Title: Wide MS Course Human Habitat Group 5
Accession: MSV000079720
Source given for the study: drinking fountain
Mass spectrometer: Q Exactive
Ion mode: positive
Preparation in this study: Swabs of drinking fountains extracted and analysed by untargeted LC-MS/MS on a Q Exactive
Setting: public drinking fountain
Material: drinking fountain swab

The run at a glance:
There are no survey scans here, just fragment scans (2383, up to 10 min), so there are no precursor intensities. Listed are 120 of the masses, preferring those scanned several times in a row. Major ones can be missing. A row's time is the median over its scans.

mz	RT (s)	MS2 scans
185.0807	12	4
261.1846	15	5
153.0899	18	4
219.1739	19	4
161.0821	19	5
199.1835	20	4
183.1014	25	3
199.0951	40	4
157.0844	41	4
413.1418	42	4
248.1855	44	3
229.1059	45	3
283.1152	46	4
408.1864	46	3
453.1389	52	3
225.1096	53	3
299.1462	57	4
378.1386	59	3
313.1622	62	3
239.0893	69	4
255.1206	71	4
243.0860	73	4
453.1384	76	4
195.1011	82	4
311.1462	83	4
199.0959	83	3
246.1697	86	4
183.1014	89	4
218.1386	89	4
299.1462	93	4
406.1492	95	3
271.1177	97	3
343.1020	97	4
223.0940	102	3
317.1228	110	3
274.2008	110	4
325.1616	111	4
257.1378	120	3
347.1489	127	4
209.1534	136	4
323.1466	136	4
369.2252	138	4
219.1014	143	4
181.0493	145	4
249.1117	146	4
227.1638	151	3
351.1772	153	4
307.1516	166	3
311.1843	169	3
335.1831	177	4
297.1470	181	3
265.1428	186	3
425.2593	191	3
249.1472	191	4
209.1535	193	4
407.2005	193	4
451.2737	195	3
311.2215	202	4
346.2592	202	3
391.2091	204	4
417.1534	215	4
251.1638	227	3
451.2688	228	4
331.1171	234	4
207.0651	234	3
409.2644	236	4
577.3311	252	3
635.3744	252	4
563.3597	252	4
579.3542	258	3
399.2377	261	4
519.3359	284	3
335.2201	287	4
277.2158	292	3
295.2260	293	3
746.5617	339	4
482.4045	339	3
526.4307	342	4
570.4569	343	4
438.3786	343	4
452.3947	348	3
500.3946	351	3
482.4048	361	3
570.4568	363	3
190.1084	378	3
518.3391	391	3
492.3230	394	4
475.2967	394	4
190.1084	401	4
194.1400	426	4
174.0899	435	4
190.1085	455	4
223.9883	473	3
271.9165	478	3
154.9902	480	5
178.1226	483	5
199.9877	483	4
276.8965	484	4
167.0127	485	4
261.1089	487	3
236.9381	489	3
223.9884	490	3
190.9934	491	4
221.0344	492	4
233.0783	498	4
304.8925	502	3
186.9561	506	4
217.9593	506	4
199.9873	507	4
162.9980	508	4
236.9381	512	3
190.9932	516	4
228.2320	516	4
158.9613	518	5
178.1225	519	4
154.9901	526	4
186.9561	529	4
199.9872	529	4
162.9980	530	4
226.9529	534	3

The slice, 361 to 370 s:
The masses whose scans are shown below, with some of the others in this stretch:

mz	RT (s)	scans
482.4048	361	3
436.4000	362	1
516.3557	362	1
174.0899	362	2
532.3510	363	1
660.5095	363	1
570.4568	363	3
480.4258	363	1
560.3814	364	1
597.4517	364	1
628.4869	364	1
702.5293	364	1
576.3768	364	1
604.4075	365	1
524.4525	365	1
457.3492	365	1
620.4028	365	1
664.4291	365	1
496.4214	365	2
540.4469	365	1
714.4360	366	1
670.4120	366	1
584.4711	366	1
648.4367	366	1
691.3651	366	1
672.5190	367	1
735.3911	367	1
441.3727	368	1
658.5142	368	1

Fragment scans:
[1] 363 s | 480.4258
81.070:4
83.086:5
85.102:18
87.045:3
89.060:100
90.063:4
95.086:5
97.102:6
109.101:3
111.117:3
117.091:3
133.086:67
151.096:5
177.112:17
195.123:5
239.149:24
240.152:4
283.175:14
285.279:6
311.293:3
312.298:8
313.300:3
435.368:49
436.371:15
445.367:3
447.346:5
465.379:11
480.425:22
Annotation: [M+NH4]+ of C26H54O6; a weak lead is 2-[2-[2-[2-(2-hexadecoxyethoxy)ethoxy]ethoxy]ethoxy]ethanol, CCCCCCCCCCCCCCCCOCCOCCOCCOCCOCCO or something close to it. (p = 0.57).
Fragment ions:
- 81.070 = C6H9+
- 83.086 = C6H11+
- 85.102 = C6H13+
- 95.086 = C7H11+
- 97.102 = C7H13+
- 151.096 = C6H15O4+
- 195.123 = C8H19O5+
- 239.149 = C10H23O6+
- 435.368 = C24H51O6+ (C2H7N lost)
- 480.425 = C26H58NO6+ precursor

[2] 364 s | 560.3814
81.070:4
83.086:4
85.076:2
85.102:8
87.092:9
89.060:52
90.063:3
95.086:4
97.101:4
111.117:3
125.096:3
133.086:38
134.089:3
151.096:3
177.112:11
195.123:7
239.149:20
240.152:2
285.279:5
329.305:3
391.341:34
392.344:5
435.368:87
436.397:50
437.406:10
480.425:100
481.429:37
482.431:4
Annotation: Precursor loses SO3 to 480.425. By mass alone: 89.060 C4H9O2+, 87.092 C4H11N2+, 85.102 C6H13+. Possible markers: 89.060 (polyethylene glycol unit).

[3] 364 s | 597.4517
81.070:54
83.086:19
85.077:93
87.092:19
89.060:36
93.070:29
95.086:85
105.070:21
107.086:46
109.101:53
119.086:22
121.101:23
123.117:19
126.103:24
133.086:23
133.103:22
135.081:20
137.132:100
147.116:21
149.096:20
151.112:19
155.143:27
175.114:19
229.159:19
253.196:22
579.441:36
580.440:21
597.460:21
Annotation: Precursor loses H2O to 579.441. By mass alone: 155.143 C10H19O+, 151.112 C10H15O+, 147.116 C11H15+, 137.132 C10H17+, 126.103 C6H12N3+, 123.117 C9H15+, 119.086 C9H11+, 109.101 C8H13+, 107.086 C8H11+, 105.070 C8H9+, 95.086 C7H11+, 93.070 C7H9+, 89.060 C4H9O2+, 87.092 C4H11N2+, 85.077 C4H9N2+, 83.086 C6H11+, 81.070 C6H9+. Possible markers: 89.060 (polyethylene glycol unit).

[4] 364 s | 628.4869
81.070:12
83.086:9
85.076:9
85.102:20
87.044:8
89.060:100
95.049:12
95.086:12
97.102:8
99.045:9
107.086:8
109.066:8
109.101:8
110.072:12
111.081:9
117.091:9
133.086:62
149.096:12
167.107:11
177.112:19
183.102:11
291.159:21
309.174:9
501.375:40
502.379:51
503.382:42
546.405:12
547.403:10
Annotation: By mass alone: 117.091 C6H13O2+, 111.081 C7H11O+, 109.101 C8H13+, 107.086 C8H11+, 99.045 C5H7O2+, 97.102 C7H13+, 95.086 C7H11+, 95.049 C6H7O+, 89.060 C4H9O2+, 87.044 C4H7O2+, 85.102 C6H13+, 85.076 C4H9N2+, 83.086 C6H11+, 81.070 C6H9+. Possible markers: 89.060 (polyethylene glycol unit).

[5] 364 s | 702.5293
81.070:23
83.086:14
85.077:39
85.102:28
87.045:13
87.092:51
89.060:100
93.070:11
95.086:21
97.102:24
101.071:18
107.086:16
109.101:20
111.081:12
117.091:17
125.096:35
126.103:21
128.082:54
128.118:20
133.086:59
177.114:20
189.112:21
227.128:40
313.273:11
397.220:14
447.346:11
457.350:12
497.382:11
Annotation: By mass alone: 128.118 C6H14N3+, 128.082 C5H10N3O+, 126.103 C6H12N3+, 117.091 C6H13O2+, 111.081 C7H11O+, 109.101 C8H13+, 107.086 C8H11+, 101.071 C4H9N2O+, 97.102 C7H13+, 95.086 C7H11+, 93.070 C7H9+, 89.060 C4H9O2+, 87.092 C4H11N2+, 87.045 C4H7O2+, 85.102 C6H13+, 85.077 C4H9N2+, 83.086 C6H11+, 81.070 C6H9+. Possible markers: 89.060 (polyethylene glycol unit).

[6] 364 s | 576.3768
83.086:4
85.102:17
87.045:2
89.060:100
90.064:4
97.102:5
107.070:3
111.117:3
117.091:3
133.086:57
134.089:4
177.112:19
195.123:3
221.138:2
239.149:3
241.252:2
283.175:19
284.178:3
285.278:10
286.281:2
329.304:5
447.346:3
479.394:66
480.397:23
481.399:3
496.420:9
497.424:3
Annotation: [M+NH4]+ of C26H54O10S; a weak lead is CCCCCCCCCCCCCCOCCOCCOCCOCCOCCOCCOS(=O)(=O)O or something close to it. (p = 0.54). Class: Organic sulfuric acids and derivatives.
Fragment ions:
- 83.086 = C6H11+
- 85.102 = C6H13+
- 89.060 = C4H9O2+
- 97.102 = C7H13+
- 177.112 = C8H17O4+
- 283.175 = C12H27O7+
- 285.278 = C18H37O2+
- 329.304 = C20H41O3+
- 479.394 = C26H55O7+ (H3NO3S lost)

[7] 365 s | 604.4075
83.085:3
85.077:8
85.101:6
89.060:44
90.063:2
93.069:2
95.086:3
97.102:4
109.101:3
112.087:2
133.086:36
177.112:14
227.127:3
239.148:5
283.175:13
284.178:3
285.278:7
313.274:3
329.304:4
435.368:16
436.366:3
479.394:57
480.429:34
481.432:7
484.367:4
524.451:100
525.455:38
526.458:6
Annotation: Tentative composition C28H62NO10S+. The call may need more than this one scan. (p = 0.62).
Candidates for C28H58O10S [M+NH4]+, with the chance of each:
- CCCCCCCCCCCCCCCCOCCOCCOCCOCCOCCOCCOS(=O)(=O)O 0.36
- other 0.64
Fragment ions:
- 85.101 = C6H13+
- 89.060 = C4H9O2+
- 97.102 = C7H13+
- 177.112 = C8H17O4+
- 283.175 = C12H27O7+
- 285.278 = C18H37O2+
- 329.304 = C20H41O3+
- 435.368 = C24H51O6+ (C4H11NO4S lost)
- 479.394 = C26H55O7+ (C2H7NO3S lost)

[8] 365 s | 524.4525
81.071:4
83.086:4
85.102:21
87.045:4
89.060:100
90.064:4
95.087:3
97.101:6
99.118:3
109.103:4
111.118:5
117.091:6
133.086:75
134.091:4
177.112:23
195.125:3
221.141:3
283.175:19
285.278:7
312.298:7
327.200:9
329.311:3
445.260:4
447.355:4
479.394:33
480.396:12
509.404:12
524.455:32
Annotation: C28H62NO7+; most likely C28H58O7 as [M+NH4]+. No structure assigned. (p = 0.85).
Candidates for C28H58O7 [M+NH4]+, with the chance of each:
- CCCCCCCCCCCCCCCCOCCOCCOCCOCCOCCOCCO 0.50
- other 0.50
Fragment ions:
- 81.071 = C6H9+
- 83.086 = C6H11+
- 85.102 = C6H13+
- 87.045 = C4H7O2+
- 97.101 = C7H13+
- 117.091 = C6H13O2+
- 283.175 = C12H27O7+
- 285.278 = C18H37O2+
- 479.394 = C26H55O7+ (C2H7N lost)
- 524.455 = C28H62NO7+ precursor

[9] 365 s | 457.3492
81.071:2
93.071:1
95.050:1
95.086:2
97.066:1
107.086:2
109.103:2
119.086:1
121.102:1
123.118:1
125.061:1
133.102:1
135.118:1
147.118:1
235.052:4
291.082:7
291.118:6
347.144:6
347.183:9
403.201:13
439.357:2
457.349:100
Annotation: The ion is C24H50NaO6+. This ion alone may not settle the call.

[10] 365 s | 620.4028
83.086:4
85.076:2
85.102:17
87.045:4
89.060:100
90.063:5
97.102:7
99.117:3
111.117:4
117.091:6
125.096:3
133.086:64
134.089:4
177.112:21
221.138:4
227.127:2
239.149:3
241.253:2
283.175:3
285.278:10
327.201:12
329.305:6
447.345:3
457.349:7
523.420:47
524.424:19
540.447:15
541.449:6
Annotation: [M+NH4]+ of C28H58O11S; probably CCCCCCCCCCCCCCOCCOCCOCCOCCOCCOCCOCCOS(=O)(=O)O or a near isomer. (p = 0.71). Class: Organic sulfuric acids and derivatives.
Fragment ions:
- 83.086 = C6H11+
- 85.102 = C6H13+
- 87.045 = C4H7O2+
- 89.060 = C4H9O2+
- 97.102 = C7H13+
- 117.091 = C6H13O2+
- 177.112 = C8H17O4+
- 221.138 = C10H21O5+
- 285.278 = C18H37O2+
- 327.201 = C14H31O8+
- 329.305 = C20H41O3+
- 523.420 = C28H59O8+ (H3NO3S lost)

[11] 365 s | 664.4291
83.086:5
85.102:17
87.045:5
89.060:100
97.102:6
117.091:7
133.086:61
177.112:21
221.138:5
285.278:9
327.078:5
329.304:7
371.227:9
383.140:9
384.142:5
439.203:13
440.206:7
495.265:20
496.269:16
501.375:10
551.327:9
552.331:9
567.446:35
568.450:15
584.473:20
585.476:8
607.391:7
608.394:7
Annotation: C30H66NO12S+; most likely C30H62O12S as [M+NH4]+. No structure assigned. (p = 0.90).
Candidates for C30H62O12S [M+NH4]+, with the chance of each:
- CCCCCCCCCCCCCCOCCOCCOCCOCCOCCOCCOCCOCCOS(=O)(=O)O 0.50
- other 0.50
Fragment ions:
- 83.086 = C6H11+
- 85.102 = C6H13+
- 87.045 = C4H7O2+
- 89.060 = C4H9O2+
- 97.102 = C7H13+
- 117.091 = C6H13O2+
- 177.112 = C8H17O4+
- 221.138 = C10H21O5+
- 285.278 = C18H37O2+
- 329.304 = C20H41O3+
- 371.227 = C16H35O9+
- 551.327 = C27H51O9S+
- 567.446 = C30H63O9+ (H3NO3S lost)

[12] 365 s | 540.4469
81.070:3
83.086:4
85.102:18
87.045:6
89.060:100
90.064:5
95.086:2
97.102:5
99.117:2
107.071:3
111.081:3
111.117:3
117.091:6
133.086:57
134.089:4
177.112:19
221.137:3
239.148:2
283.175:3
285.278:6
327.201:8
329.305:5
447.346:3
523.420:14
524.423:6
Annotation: [M+NH4]+ of C28H58O8; a weak lead is CCCCCCCCCCCCCCOCCOCCOCCOCCOCCOCCOCCO or something close to it. (p = 0.53). Class: Organooxygen compounds.
Fragment ions:
- 85.102 = C6H13+
- 87.045 = C4H7O2+
- 97.102 = C7H13+
- 117.091 = C6H13O2+
- 285.278 = C18H37O2+
- 327.201 = C14H31O8+
- 523.420 = C28H59O8+ (NH3 lost)

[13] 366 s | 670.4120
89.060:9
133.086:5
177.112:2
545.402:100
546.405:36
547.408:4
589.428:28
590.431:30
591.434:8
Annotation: By mass alone: 89.060 C4H9O2+.

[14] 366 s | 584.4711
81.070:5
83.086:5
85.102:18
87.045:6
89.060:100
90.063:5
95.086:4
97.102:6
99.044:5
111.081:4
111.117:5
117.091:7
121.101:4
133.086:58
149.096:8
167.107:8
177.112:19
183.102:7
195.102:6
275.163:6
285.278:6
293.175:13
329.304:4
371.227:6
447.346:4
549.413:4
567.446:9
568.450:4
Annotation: [M+NH4]+ of C30H62O9; a weak lead is CCCCCCCCCCCCCCOCCOCCOCCOCCOCCOCCOCCOCCO or something close to it. (p = 0.61). Class: Organooxygen compounds.
Fragment ions:
- 81.070 = C6H9+
- 83.086 = C6H11+
- 85.102 = C6H13+
- 87.045 = C4H7O2+
- 89.060 = C4H9O2+
- 95.086 = C7H11+
- 97.102 = C7H13+
- 99.044 = C5H7O2+
- 111.081 = C7H11O+
- 111.117 = C8H15+
- 117.091 = C6H13O2+
- 167.107 = C10H15O2+
- 177.112 = C8H17O4+
- 183.102 = C10H15O3+
- 195.102 = C11H15O3+
- 275.163 = C17H23O3+
- 285.278 = C18H37O2+
- 293.175 = C17H25O4+
- 371.227 = C16H35O9+
- 567.446 = C30H63O9+ (NH3 lost)

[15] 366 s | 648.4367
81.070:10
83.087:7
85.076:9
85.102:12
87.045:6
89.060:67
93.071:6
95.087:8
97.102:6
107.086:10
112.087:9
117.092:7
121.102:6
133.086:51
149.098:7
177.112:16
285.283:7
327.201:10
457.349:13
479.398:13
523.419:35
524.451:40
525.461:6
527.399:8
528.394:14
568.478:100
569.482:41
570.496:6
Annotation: By mass alone: 112.087 C5H10N3+, 107.086 C8H11+, 89.060 C4H9O2+, 85.102 C6H13+, 85.076 C4H9N2+, 81.070 C6H9+. Possible markers: 89.060 (polyethylene glycol unit).

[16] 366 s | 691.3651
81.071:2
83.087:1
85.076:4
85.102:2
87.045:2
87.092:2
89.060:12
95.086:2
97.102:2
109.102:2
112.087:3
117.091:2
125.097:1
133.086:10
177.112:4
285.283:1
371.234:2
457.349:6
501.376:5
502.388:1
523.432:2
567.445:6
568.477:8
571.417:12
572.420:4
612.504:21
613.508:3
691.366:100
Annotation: Appears at about the same time as scan 11, and together they fit one molecule, C30H62O12S, as [M+NH4]+ there and [M+2Na-H]+ here. Without that clue: By mass alone: 117.091 C6H13O2+, 112.087 C5H10N3+, 95.086 C7H11+, 89.060 C4H9O2+, 87.092 C4H11N2+, 87.045 C4H7O2+, 85.102 C6H13+, 85.076 C4H9N2+. Possible markers: 89.060 (polyethylene glycol unit).

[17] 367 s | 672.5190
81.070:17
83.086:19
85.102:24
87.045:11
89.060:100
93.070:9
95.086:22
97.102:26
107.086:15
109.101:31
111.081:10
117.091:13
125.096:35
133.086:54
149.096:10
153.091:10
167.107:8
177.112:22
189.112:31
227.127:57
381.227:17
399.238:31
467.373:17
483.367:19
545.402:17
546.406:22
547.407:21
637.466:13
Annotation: By mass alone: 117.091 C6H13O2+, 111.081 C7H11O+, 109.101 C8H13+, 107.086 C8H11+, 97.102 C7H13+, 95.086 C7H11+, 93.070 C7H9+, 89.060 C4H9O2+, 87.045 C4H7O2+, 85.102 C6H13+, 83.086 C6H11+, 81.070 C6H9+. Possible markers: 89.060 (polyethylene glycol unit).

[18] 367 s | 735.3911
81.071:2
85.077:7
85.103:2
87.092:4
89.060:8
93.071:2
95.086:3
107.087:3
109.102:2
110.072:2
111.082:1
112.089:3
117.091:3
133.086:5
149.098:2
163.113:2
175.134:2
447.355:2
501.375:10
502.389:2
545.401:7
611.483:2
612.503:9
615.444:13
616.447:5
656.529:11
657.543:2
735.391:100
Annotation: By mass alone: 117.091 C6H13O2+, 95.086 C7H11+, 89.060 C4H9O2+, 87.092 C4H11N2+, 85.077 C4H9N2+. Possible markers: 89.060 (polyethylene glycol unit).

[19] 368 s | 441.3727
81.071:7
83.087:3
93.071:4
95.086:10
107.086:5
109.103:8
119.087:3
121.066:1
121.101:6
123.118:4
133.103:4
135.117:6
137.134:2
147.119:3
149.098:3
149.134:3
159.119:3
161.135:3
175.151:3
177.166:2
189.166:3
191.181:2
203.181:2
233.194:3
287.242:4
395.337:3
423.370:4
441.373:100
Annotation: The ion is C30H49O2+. A better scan would help confirm this.

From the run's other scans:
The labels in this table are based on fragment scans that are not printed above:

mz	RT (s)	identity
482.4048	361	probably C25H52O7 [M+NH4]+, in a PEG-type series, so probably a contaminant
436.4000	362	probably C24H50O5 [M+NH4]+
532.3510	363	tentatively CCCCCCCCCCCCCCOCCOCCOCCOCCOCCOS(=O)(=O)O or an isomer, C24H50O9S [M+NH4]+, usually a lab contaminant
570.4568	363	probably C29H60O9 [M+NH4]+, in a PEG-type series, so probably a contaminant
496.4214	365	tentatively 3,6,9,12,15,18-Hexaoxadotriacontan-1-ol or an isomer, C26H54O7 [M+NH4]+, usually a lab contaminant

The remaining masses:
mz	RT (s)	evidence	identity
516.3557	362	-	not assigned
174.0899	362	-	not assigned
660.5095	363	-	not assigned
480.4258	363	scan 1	tentatively 2-[2-[2-[2-(2-hexadecoxyethoxy)ethoxy]ethoxy]ethoxy]ethanol or an isomer, C26H54O6 [M+NH4]+, usually a lab contaminant
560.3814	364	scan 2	not assigned
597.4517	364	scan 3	not assigned
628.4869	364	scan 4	not assigned
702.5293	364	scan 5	not assigned
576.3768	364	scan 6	tentatively CCCCCCCCCCCCCCOCCOCCOCCOCCOCCOCCOS(=O)(=O)O or an isomer, C26H54O10S [M+NH4]+, usually a lab contaminant
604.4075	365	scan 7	tentatively C28H62NO10S+
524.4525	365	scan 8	probably C28H58O7 [M+NH4]+
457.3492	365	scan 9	probably C24H50NaO6+
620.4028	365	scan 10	likely CCCCCCCCCCCCCCOCCOCCOCCOCCOCCOCCOCCOS(=O)(=O)O or an isomer, C28H58O11S [M+NH4]+, usually a lab contaminant
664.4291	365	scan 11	probably C30H62O12S [M+NH4]+, in a PEG-type series, so probably a contaminant
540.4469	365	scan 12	tentatively CCCCCCCCCCCCCCOCCOCCOCCOCCOCCOCCOCCO or an isomer, C28H58O8 [M+NH4]+, usually a lab contaminant
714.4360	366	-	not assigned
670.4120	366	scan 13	not assigned
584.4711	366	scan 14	tentatively CCCCCCCCCCCCCCOCCOCCOCCOCCOCCOCCOCCOCCO or an isomer, C30H62O9 [M+NH4]+, usually a lab contaminant
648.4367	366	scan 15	not assigned
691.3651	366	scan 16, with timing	probably [M+2Na-H]+ of the molecule that gives 664.4291 (C30H62O12S), in a PEG-type series, so probably a contaminant
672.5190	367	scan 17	not assigned
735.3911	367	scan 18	not assigned
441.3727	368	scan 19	probably C30H49O2+
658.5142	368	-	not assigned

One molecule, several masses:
- At 365 s, 2 masses probably come from one molecule, C30H62O12S, in a PEG-type series, so probably a contaminant: 664.4291 [M+NH4]+ and 691.3651 [M+2Na-H]+.